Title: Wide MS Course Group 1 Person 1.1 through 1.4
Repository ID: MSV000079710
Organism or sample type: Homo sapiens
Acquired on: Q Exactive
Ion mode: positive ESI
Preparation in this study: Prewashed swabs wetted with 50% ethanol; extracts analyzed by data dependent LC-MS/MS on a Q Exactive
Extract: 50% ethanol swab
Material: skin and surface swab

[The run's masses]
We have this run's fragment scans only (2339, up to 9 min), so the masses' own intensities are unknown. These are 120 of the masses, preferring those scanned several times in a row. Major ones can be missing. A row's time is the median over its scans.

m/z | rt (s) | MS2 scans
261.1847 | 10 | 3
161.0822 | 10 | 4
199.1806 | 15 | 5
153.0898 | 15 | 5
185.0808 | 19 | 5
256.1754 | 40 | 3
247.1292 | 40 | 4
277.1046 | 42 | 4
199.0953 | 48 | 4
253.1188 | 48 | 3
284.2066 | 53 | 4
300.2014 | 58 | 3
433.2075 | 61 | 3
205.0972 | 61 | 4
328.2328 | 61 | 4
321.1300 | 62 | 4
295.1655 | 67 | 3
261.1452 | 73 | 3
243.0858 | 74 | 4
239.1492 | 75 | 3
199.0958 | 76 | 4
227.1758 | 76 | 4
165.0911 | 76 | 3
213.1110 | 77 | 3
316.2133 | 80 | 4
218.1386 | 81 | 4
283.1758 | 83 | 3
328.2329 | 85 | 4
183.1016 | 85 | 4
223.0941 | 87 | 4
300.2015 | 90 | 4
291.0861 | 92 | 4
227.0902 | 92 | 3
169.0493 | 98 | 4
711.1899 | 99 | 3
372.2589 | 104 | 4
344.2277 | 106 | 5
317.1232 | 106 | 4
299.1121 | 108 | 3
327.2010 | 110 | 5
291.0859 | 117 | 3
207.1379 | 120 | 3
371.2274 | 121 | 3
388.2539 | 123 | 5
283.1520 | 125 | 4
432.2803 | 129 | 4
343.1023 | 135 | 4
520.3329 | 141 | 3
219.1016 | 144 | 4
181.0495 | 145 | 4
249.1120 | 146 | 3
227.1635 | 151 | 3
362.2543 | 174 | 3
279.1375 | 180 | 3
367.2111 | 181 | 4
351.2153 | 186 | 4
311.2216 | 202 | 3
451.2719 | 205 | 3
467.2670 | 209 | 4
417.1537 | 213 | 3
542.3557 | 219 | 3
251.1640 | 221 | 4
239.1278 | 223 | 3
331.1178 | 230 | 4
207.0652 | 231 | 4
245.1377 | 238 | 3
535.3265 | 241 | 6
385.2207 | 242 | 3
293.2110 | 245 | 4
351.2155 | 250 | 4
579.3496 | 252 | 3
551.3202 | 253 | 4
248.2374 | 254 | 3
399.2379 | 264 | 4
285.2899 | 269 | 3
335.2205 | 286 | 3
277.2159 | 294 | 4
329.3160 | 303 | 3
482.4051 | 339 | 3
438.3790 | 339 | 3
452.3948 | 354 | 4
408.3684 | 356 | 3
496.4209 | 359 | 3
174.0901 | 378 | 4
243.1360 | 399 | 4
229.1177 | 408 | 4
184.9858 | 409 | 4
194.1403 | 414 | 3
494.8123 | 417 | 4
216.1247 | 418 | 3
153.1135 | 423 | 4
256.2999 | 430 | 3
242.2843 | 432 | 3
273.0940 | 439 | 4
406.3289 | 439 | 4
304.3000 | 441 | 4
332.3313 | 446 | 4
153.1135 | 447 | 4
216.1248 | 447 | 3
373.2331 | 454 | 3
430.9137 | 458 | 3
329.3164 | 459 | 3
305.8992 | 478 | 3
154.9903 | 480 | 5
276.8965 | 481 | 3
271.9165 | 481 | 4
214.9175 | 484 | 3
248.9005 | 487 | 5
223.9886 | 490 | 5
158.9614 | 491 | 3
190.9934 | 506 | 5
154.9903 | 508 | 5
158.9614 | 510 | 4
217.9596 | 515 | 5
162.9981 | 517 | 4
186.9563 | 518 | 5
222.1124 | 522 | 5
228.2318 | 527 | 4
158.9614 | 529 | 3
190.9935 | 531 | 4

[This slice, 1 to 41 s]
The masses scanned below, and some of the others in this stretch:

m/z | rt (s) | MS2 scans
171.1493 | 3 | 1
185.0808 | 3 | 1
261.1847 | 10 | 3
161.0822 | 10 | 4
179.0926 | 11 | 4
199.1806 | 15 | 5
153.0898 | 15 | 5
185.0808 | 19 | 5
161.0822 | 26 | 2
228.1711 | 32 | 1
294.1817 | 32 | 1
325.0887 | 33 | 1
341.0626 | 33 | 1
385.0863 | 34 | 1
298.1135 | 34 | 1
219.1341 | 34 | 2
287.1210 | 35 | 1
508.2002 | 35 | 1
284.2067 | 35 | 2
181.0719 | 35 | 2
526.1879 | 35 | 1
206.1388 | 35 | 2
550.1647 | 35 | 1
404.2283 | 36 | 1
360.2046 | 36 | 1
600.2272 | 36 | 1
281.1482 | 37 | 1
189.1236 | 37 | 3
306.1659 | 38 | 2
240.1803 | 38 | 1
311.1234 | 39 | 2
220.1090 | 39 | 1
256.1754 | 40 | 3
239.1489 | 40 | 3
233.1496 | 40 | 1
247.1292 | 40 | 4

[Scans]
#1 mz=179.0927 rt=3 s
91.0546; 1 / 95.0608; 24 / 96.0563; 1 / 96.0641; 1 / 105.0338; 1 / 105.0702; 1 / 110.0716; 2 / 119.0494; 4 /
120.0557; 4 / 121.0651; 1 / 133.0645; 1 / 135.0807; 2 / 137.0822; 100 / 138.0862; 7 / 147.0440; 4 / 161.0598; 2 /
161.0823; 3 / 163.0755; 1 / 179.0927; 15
The ion is C8H11N4O+.
Peak assignments:
- 95.0608 C5H7N2+
- 137.0822 C6H9N4+
- 179.0927 C8H11N4O+ (precursor)

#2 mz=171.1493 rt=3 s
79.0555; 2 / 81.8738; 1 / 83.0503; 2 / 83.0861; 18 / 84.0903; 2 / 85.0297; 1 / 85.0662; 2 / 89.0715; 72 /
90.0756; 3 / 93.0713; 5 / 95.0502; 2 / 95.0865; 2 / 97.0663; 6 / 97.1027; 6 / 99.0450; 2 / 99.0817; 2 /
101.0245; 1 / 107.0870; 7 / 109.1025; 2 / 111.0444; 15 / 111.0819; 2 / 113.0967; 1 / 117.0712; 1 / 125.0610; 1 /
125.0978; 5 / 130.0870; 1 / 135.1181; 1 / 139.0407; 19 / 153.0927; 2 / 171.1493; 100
C9H19N2O+; most likely C9H18N2O as [M+H]+. No structure assigned.
Structure candidates for C9H18N2O [M+H]+, most likely first:
- 3-Cyclohexyl-1,1-dimethylurea, CN(C)C(=O)NC1CCCCC1 (0.25)
- 1-Cyclohexyl-3-ethylurea, CCNC(=O)NC1CCCCC1 (0.05)
- other (0.70)
Peak assignments:
- 83.0861 C6H11+
- 89.0715 C3H9N2O+
- 171.1493 C9H19N2O+ (precursor)

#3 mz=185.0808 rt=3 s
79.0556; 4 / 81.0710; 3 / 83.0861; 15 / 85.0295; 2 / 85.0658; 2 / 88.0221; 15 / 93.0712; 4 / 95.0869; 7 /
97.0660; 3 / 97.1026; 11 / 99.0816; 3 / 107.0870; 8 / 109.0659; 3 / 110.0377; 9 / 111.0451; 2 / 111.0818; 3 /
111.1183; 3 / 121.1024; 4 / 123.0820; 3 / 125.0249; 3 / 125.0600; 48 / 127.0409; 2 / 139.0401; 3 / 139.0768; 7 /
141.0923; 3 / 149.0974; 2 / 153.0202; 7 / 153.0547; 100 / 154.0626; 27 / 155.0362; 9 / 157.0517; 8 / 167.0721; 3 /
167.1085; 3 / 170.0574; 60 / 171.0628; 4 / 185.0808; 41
C9H13O4+; most likely C9H12O4 as [M+H]+. No structure assigned. Class: Phenols.
Peak assignments:
- 83.0861 C6H11+
- 125.0600 C7H9O2+
- 153.0547 C8H9O3+
- 154.0626 C8H10O3+•
- 170.0574 C8H10O4+•
- 185.0808 C9H13O4+ (precursor)

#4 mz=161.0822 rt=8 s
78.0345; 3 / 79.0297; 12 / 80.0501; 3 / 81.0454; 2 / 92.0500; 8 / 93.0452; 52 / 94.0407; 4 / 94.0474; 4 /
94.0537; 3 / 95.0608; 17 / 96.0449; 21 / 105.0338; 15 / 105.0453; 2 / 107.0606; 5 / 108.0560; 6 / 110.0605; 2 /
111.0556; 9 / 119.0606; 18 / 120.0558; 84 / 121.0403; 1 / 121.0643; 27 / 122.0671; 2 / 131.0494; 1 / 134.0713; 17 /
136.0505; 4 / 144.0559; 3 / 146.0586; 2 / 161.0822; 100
The ion is C8H9N4+.
Peak assignments:
- 79.0297 C4H3N2+
- 92.0500 C6H6N+
- 93.0452 C5H5N2+
- 94.0407 C4H4N3+
- 95.0608 C5H7N2+
- 107.0606 C6H7N2+
- 108.0560 C5H6N3+
- 119.0606 C7H7N2+
- 120.0558 C6H6N3+
- 121.0643 C6H7N3+•
- 134.0713 C7H8N3+
- 161.0822 C8H9N4+ (precursor)

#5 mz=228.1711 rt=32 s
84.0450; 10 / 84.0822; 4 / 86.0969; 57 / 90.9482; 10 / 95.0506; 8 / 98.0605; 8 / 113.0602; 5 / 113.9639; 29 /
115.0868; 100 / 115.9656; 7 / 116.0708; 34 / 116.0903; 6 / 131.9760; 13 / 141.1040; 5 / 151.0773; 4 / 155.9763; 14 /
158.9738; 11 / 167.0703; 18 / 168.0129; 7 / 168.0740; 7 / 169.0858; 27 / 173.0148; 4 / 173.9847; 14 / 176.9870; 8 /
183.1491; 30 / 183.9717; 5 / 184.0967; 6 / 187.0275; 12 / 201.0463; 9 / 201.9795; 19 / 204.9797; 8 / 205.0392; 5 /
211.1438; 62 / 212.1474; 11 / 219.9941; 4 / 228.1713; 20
Ion formula probably C11H22N3O2+. The call may need more than this one scan.
Peak assignments:
- 84.0450 C4H6NO+
- 86.0969 C5H12N+
- 98.0605 C5H8NO+
- 113.0602 C6H9O2+
- 115.0868 C5H11N2O+
- 116.0708 C5H10NO2+
- 183.1491 C10H19N2O+
- 211.1438 C11H19N2O2+
- 228.1713 C11H22N3O2+ (precursor)

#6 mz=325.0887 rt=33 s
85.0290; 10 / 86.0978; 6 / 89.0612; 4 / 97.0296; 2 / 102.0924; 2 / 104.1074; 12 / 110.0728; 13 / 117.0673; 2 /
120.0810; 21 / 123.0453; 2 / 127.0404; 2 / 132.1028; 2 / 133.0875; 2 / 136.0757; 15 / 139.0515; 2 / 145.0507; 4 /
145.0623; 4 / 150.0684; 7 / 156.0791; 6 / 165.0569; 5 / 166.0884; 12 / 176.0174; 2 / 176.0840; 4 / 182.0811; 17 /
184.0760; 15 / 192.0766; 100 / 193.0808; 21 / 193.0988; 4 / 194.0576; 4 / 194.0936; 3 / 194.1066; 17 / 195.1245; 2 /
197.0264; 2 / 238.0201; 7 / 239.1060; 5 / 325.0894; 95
Fragments with one fitting formula: 120.0810 C8H10N+, 104.1074 C5H14NO+, 85.0290 C4H5O2+.

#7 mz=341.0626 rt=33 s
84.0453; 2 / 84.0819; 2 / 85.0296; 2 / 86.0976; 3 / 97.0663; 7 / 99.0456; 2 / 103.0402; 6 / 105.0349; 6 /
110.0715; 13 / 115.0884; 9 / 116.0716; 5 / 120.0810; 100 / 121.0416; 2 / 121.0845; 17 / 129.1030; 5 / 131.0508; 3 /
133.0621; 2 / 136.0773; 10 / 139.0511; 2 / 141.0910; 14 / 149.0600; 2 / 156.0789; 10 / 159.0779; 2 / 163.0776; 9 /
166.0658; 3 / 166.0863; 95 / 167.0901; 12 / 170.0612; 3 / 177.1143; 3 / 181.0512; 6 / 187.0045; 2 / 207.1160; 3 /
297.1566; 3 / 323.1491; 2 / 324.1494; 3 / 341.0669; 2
Fragments with one fitting formula: 141.0910 C8H13O2+, 120.0810 C8H10N+.

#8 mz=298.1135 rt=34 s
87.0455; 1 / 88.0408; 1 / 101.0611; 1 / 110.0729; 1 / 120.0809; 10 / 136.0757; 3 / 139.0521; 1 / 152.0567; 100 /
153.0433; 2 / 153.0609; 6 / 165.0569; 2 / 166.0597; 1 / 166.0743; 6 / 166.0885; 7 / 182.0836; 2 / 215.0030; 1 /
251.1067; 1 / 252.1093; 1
The ion is C11H16N5O5+.
Peak assignments:
- 120.0809 C8H10N+
- 152.0567 C5H6N5O+

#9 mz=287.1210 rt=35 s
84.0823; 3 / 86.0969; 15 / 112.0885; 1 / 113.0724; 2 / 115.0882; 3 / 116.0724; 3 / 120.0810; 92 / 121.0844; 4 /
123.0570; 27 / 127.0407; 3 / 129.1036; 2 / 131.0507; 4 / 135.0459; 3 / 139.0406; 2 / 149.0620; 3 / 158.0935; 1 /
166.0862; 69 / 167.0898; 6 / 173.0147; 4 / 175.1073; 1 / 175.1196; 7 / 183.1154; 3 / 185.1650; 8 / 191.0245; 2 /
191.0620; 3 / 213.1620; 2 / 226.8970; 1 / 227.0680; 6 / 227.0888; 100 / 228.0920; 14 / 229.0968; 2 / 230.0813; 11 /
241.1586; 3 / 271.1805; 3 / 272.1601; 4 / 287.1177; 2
The ion is C10H20N2NaO6+. Another ion of the same compound would help confirm this.
Peak assignments:
- 86.0969 C5H12N+
- 120.0810 C8H10N+
- 166.0862 C9H12NO2+
- 227.0888 C9H16NaO5+

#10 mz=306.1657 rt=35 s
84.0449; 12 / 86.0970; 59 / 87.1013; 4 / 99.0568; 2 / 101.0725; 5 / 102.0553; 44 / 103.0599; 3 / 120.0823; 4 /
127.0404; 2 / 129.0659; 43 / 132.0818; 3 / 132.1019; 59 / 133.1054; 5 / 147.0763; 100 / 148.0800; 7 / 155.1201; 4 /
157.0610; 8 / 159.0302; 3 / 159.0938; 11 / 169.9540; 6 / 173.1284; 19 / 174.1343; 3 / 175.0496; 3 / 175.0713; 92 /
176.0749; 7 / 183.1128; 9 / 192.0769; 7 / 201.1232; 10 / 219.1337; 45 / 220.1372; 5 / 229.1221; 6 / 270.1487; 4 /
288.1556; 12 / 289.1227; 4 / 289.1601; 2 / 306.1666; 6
C12H24N3O6+; most likely C12H23N3O6 as [M+H]+. No structure assigned. Class: Polypeptides.
Structure candidates for C12H23N3O6 [M+H]+, most likely first:
- Ser-Ser-Leu, CC(C)CC(NC(=O)C(CO)NC(=O)C(N)CO)C(=O)O (0.49)
- Ser-Ser-Ile, CCC(C)C(NC(=O)C(CO)NC(=O)C(N)CO)C(=O)O (0.10)
- other (0.41)
Peak assignments:
- 84.0449 C4H6NO+
- 86.0970 C5H12N+
- 102.0553 C4H8NO2+
- 129.0659 C5H9N2O2+
- 132.1019 C6H14NO2+
- 147.0763 C5H11N2O3+
- 157.0610 C6H9N2O3+
- 173.1284 C8H17N2O2+
- 175.0713 C6H11N2O4+
- 183.1128 C9H15N2O2+
- 192.0769 C9H10N3O2+
- 201.1232 C9H17N2O3+
- 219.1337 C9H19N2O4+
- 288.1556 C12H22N3O5+
- 306.1666 C12H24N3O6+ (precursor)

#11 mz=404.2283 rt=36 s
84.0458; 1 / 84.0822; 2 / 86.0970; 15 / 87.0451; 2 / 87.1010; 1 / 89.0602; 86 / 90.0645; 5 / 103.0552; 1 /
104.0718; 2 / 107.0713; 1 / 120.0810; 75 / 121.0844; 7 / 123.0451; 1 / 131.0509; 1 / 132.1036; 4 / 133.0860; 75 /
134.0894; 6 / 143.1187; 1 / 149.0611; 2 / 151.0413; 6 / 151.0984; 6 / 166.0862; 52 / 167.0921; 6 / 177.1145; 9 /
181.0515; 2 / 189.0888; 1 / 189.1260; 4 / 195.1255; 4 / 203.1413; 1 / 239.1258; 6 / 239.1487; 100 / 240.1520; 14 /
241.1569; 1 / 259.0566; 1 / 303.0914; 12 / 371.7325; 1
Candidate ion formulas, none certain: C19H34NO8+, score 0.58. If C19H34NO8+: assigned ions: 239.1487 C10H23O6+, 166.0862 C9H12NO2+, 133.0860 C6H13O3+, 89.0602 C4H9O2+.

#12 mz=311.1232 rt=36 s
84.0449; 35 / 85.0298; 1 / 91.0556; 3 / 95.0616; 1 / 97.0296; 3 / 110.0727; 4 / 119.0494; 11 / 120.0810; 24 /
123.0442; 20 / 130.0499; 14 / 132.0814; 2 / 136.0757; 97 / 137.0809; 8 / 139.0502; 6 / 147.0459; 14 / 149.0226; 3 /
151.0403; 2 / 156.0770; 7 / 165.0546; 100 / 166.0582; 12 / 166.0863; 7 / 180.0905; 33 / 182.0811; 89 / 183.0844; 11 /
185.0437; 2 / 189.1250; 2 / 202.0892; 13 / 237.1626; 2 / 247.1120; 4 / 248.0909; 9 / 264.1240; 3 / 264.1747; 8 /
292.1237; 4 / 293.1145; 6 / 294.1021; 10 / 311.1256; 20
[M+H]+ of C14H18N2O6. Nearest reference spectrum Glutamyltyrosine, NC(CCC(O)=NC(Cc1ccc(O)cc1)C(=O)O)C(=O)O; the fit is partial, so an isomer is as likely. Could also be alpha-Glutamyl-Tyrosine (NC(CCC(=O)O)C(O)=NC(Cc1ccc(O)cc1)C(=O)O). Class: Organic acids and derivatives / Carboxylic acids and derivatives.
Peak assignments:
- 84.0449 C4H6NO+
- 119.0494 C8H7O+
- 123.0442 C7H7O2+
- 130.0499 C5H8NO3+
- 136.0757 C8H10NO+
- 165.0546 C9H9O3+
- 182.0811 C9H12NO3+
- 248.0909 C13H14NO4+
- 311.1256 C14H19N2O6+ (precursor)

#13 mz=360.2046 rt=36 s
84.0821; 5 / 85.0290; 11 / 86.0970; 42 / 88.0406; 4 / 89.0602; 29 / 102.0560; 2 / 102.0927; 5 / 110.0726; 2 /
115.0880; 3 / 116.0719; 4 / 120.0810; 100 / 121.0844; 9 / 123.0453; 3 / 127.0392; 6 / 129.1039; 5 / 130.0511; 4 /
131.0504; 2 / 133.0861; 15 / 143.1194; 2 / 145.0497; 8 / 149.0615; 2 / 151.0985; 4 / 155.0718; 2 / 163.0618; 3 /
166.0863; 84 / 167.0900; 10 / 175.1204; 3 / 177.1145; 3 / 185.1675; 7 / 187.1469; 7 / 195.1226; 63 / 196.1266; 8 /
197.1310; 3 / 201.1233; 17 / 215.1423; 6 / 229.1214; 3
Fragments with one fitting formula: 133.0861 C6H13O3+, 127.0392 C6H7O3+, 120.0810 C8H10N+, 89.0602 C4H9O2+, 86.0970 C5H12N+, 85.0290 C4H5O2+.

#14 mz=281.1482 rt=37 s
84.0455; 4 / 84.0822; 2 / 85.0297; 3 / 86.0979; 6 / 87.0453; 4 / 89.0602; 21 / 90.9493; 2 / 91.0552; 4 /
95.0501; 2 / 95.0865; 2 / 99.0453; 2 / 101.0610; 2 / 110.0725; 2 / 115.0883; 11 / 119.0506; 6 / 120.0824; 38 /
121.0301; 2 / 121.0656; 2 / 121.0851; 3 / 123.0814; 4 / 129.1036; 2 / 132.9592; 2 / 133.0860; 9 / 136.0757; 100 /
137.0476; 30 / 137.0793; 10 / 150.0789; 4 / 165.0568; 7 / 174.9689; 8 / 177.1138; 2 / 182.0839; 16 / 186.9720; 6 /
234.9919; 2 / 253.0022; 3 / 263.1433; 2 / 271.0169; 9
Ion formula probably C14H21N2O4+. This scan alone may not settle the call.
Structure candidates for C14H20N2O4 [M+H]+, most likely first:
- Val-Tyr, CC(C)C(N)C(=O)NC(Cc1ccc(O)cc1)C(=O)O (0.08)
- 2-(5-aminopentanoylamino)-3-(4-hydroxyphenyl)propanoic acid, NCCCCC(=O)NC(Cc1ccc(O)cc1)C(=O)O (0.05)
- Tyrosyl-Valine, CC(C)C(NC(=O)C(N)Cc1ccc(O)cc1)C(=O)O (0.04)
- other (0.83)
Peak assignments:
- 123.0814 C8H11O+
- 136.0757 C8H10NO+
- 137.0476 C7H7NO2+•
- 182.0839 C12H10N2+•

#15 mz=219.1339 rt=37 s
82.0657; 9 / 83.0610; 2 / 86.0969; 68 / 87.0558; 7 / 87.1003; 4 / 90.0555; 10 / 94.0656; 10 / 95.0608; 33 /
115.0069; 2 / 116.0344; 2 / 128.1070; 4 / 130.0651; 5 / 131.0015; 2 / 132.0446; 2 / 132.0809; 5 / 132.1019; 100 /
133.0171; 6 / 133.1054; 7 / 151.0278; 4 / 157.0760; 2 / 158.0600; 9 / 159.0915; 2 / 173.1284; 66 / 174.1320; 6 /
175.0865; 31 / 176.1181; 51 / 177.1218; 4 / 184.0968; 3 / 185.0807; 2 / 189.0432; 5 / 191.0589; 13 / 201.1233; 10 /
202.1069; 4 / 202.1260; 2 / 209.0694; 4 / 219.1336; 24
Tentative: Serylleucine (C9H18N2O4, [M+H]+), CC(C)CC(NC(=O)C(N)CO)C(=O)O, or a close isomer. Belongs to Organic acids and derivatives > Carboxylic acids and derivatives.
Peak assignments:
- 86.0969 C5H12N+
- 87.0558 C3H7N2O+
- 132.1019 C6H14NO2+
- 173.1284 C8H17N2O2+
- 201.1233 C9H17N2O3+
- 219.1336 C9H19N2O4+ (precursor)

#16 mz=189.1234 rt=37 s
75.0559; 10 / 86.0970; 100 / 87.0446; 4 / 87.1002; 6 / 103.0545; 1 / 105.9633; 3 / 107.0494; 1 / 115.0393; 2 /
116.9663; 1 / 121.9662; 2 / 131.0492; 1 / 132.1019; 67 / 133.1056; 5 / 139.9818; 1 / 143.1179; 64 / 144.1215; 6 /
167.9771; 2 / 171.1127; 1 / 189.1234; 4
C8H17N2O3+; most likely C8H16N2O3 as [M+H]+. No structure assigned. Class: Carboxylic acids and derivatives.
Structure candidates for C8H16N2O3 [M+H]+, most likely first:
- Gly-Ile, CCC(C)C(NC(=O)CN)C(=O)O (0.15)
- Gly-Leu, CC(C)CC(NC(=O)CN)C(=O)O (0.12)
- other (0.73)
Peak assignments:
- 75.0559 C2H7N2O+
- 86.0970 C5H12N+
- 132.1019 C6H14NO2+
- 143.1179 C7H15N2O+
- 189.1234 C8H17N2O3+ (precursor)

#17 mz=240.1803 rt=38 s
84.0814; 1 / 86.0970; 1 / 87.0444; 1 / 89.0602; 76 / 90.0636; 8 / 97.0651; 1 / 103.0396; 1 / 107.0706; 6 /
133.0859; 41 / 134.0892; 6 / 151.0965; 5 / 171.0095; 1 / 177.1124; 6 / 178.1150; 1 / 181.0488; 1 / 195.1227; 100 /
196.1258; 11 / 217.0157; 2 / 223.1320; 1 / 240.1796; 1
Likely 3,6,9,12-Tetraoxatetradecan-1-ol, CCOCCOCCOCCOCCO (C10H22O5, [M+NH4]+). Class: Organooxygen compounds.
Structure candidates for C10H22O5 [M+NH4]+, most likely first:
- 3,6,9,12-Tetraoxatetradecan-1-ol, CCOCCOCCOCCOCCO (0.73)
- other (0.27)
Peak assignments:
- 89.0602 C4H9O2+
- 107.0706 C4H11O3+ from *OCCOCCO
- 151.0965 C6H15O4+ from *OCCOCCOCCO
- 177.1124 C8H17O4+
- 195.1227 C8H19O5+
- 240.1796 C10H26NO5+ (precursor)

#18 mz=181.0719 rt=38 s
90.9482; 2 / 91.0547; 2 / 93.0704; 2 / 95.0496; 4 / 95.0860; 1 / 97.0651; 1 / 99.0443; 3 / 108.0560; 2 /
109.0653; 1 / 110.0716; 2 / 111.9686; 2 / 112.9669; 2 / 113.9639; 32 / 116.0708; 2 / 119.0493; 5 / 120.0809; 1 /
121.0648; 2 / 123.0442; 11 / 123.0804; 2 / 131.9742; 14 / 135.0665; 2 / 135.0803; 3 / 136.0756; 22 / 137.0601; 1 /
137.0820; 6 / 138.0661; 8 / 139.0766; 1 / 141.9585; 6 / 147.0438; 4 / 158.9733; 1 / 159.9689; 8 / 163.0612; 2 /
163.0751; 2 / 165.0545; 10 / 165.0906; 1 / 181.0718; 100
Ion formula probably C7H9N4O2+.

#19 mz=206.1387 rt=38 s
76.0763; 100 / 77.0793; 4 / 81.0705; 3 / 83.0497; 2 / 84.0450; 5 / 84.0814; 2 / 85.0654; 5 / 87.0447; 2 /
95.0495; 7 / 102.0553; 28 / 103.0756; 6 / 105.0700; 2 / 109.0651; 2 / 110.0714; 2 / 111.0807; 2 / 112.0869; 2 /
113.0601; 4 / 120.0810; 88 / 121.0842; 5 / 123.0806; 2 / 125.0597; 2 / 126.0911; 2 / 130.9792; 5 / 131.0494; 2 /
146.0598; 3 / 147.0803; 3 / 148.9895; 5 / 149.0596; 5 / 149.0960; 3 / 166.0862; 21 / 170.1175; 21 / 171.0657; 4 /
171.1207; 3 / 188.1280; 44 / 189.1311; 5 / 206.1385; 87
Likely Dexpanthenol, CC(C)(CO)C(O)C(=O)NCCCO (C9H19NO4, [M+H]+).
Structure candidates for C9H19NO4 [M+H]+, most likely first:
- Dexpanthenol, CC(C)(CO)C(O)C(=O)NCCCO (0.73)
- other (0.27)
Peak assignments:
- 76.0763 C3H10NO+
- 84.0450 C4H6NO+
- 85.0654 C5H9O+
- 95.0495 C6H7O+
- 102.0553 C4H8NO2+ from *C(=O)NCCCO
- 103.0756 C5H11O2+ from *C(O)C(C)(C)CO
- 120.0810 C8H10N+
- 170.1175 C9H16NO2+
- 188.1280 C9H18NO3+
- 206.1385 C9H20NO4+ (precursor)

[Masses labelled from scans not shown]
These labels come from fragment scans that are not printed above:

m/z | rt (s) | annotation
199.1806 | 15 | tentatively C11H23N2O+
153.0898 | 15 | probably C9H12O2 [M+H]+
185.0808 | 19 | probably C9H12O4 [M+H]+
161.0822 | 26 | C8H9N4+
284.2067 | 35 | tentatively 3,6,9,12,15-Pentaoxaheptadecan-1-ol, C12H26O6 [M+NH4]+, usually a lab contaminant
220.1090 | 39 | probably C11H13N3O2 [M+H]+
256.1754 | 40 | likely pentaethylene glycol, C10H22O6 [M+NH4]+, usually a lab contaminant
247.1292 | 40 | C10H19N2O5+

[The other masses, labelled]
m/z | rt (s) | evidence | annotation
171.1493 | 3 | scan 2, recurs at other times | probably C9H18N2O [M+H]+ (perhaps background, or a peak's tail)
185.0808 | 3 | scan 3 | probably C9H12O4 [M+H]+
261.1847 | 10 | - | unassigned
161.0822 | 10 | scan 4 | C8H9N4+
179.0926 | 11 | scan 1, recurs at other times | C8H11N4O+ (perhaps background, or a peak's tail)
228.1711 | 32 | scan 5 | tentatively C11H22N3O2+
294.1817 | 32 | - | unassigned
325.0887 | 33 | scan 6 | unassigned
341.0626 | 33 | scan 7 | unassigned
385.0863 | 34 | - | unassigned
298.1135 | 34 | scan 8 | C11H16N5O5+
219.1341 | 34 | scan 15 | tentatively Serylleucine or an isomer, C9H18N2O4 [M+H]+
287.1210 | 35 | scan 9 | probably C10H20N2NaO6+
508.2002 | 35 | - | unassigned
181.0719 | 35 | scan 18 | tentatively C7H9N4O2+
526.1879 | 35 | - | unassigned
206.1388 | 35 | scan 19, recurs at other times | likely Dexpanthenol, C9H19NO4 [M+H]+ (perhaps background, or a peak's tail)
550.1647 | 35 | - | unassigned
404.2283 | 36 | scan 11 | unassigned
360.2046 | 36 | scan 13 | unassigned
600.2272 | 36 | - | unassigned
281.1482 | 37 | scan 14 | tentatively C14H21N2O4+
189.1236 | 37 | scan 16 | probably C8H16N2O3 [M+H]+
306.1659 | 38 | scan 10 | probably C12H23N3O6 [M+H]+
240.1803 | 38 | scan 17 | likely 3,6,9,12-Tetraoxatetradecan-1-ol, C10H22O5 [M+NH4]+, usually a lab contaminant
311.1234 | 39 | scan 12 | tentatively Glutamyltyrosine or an isomer, C14H18N2O6 [M+H]+
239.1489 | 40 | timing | probably [M+H]+ of the molecule that gives 256.1754 (likely pentaethylene glycol), usually a lab contaminant
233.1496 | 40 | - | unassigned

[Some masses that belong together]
- At 40 s, 2 masses probably come from one molecule, likely pentaethylene glycol (C10H22O6), usually a lab contaminant: 256.1754 [M+NH4]+ and 239.1489 [M+H]+.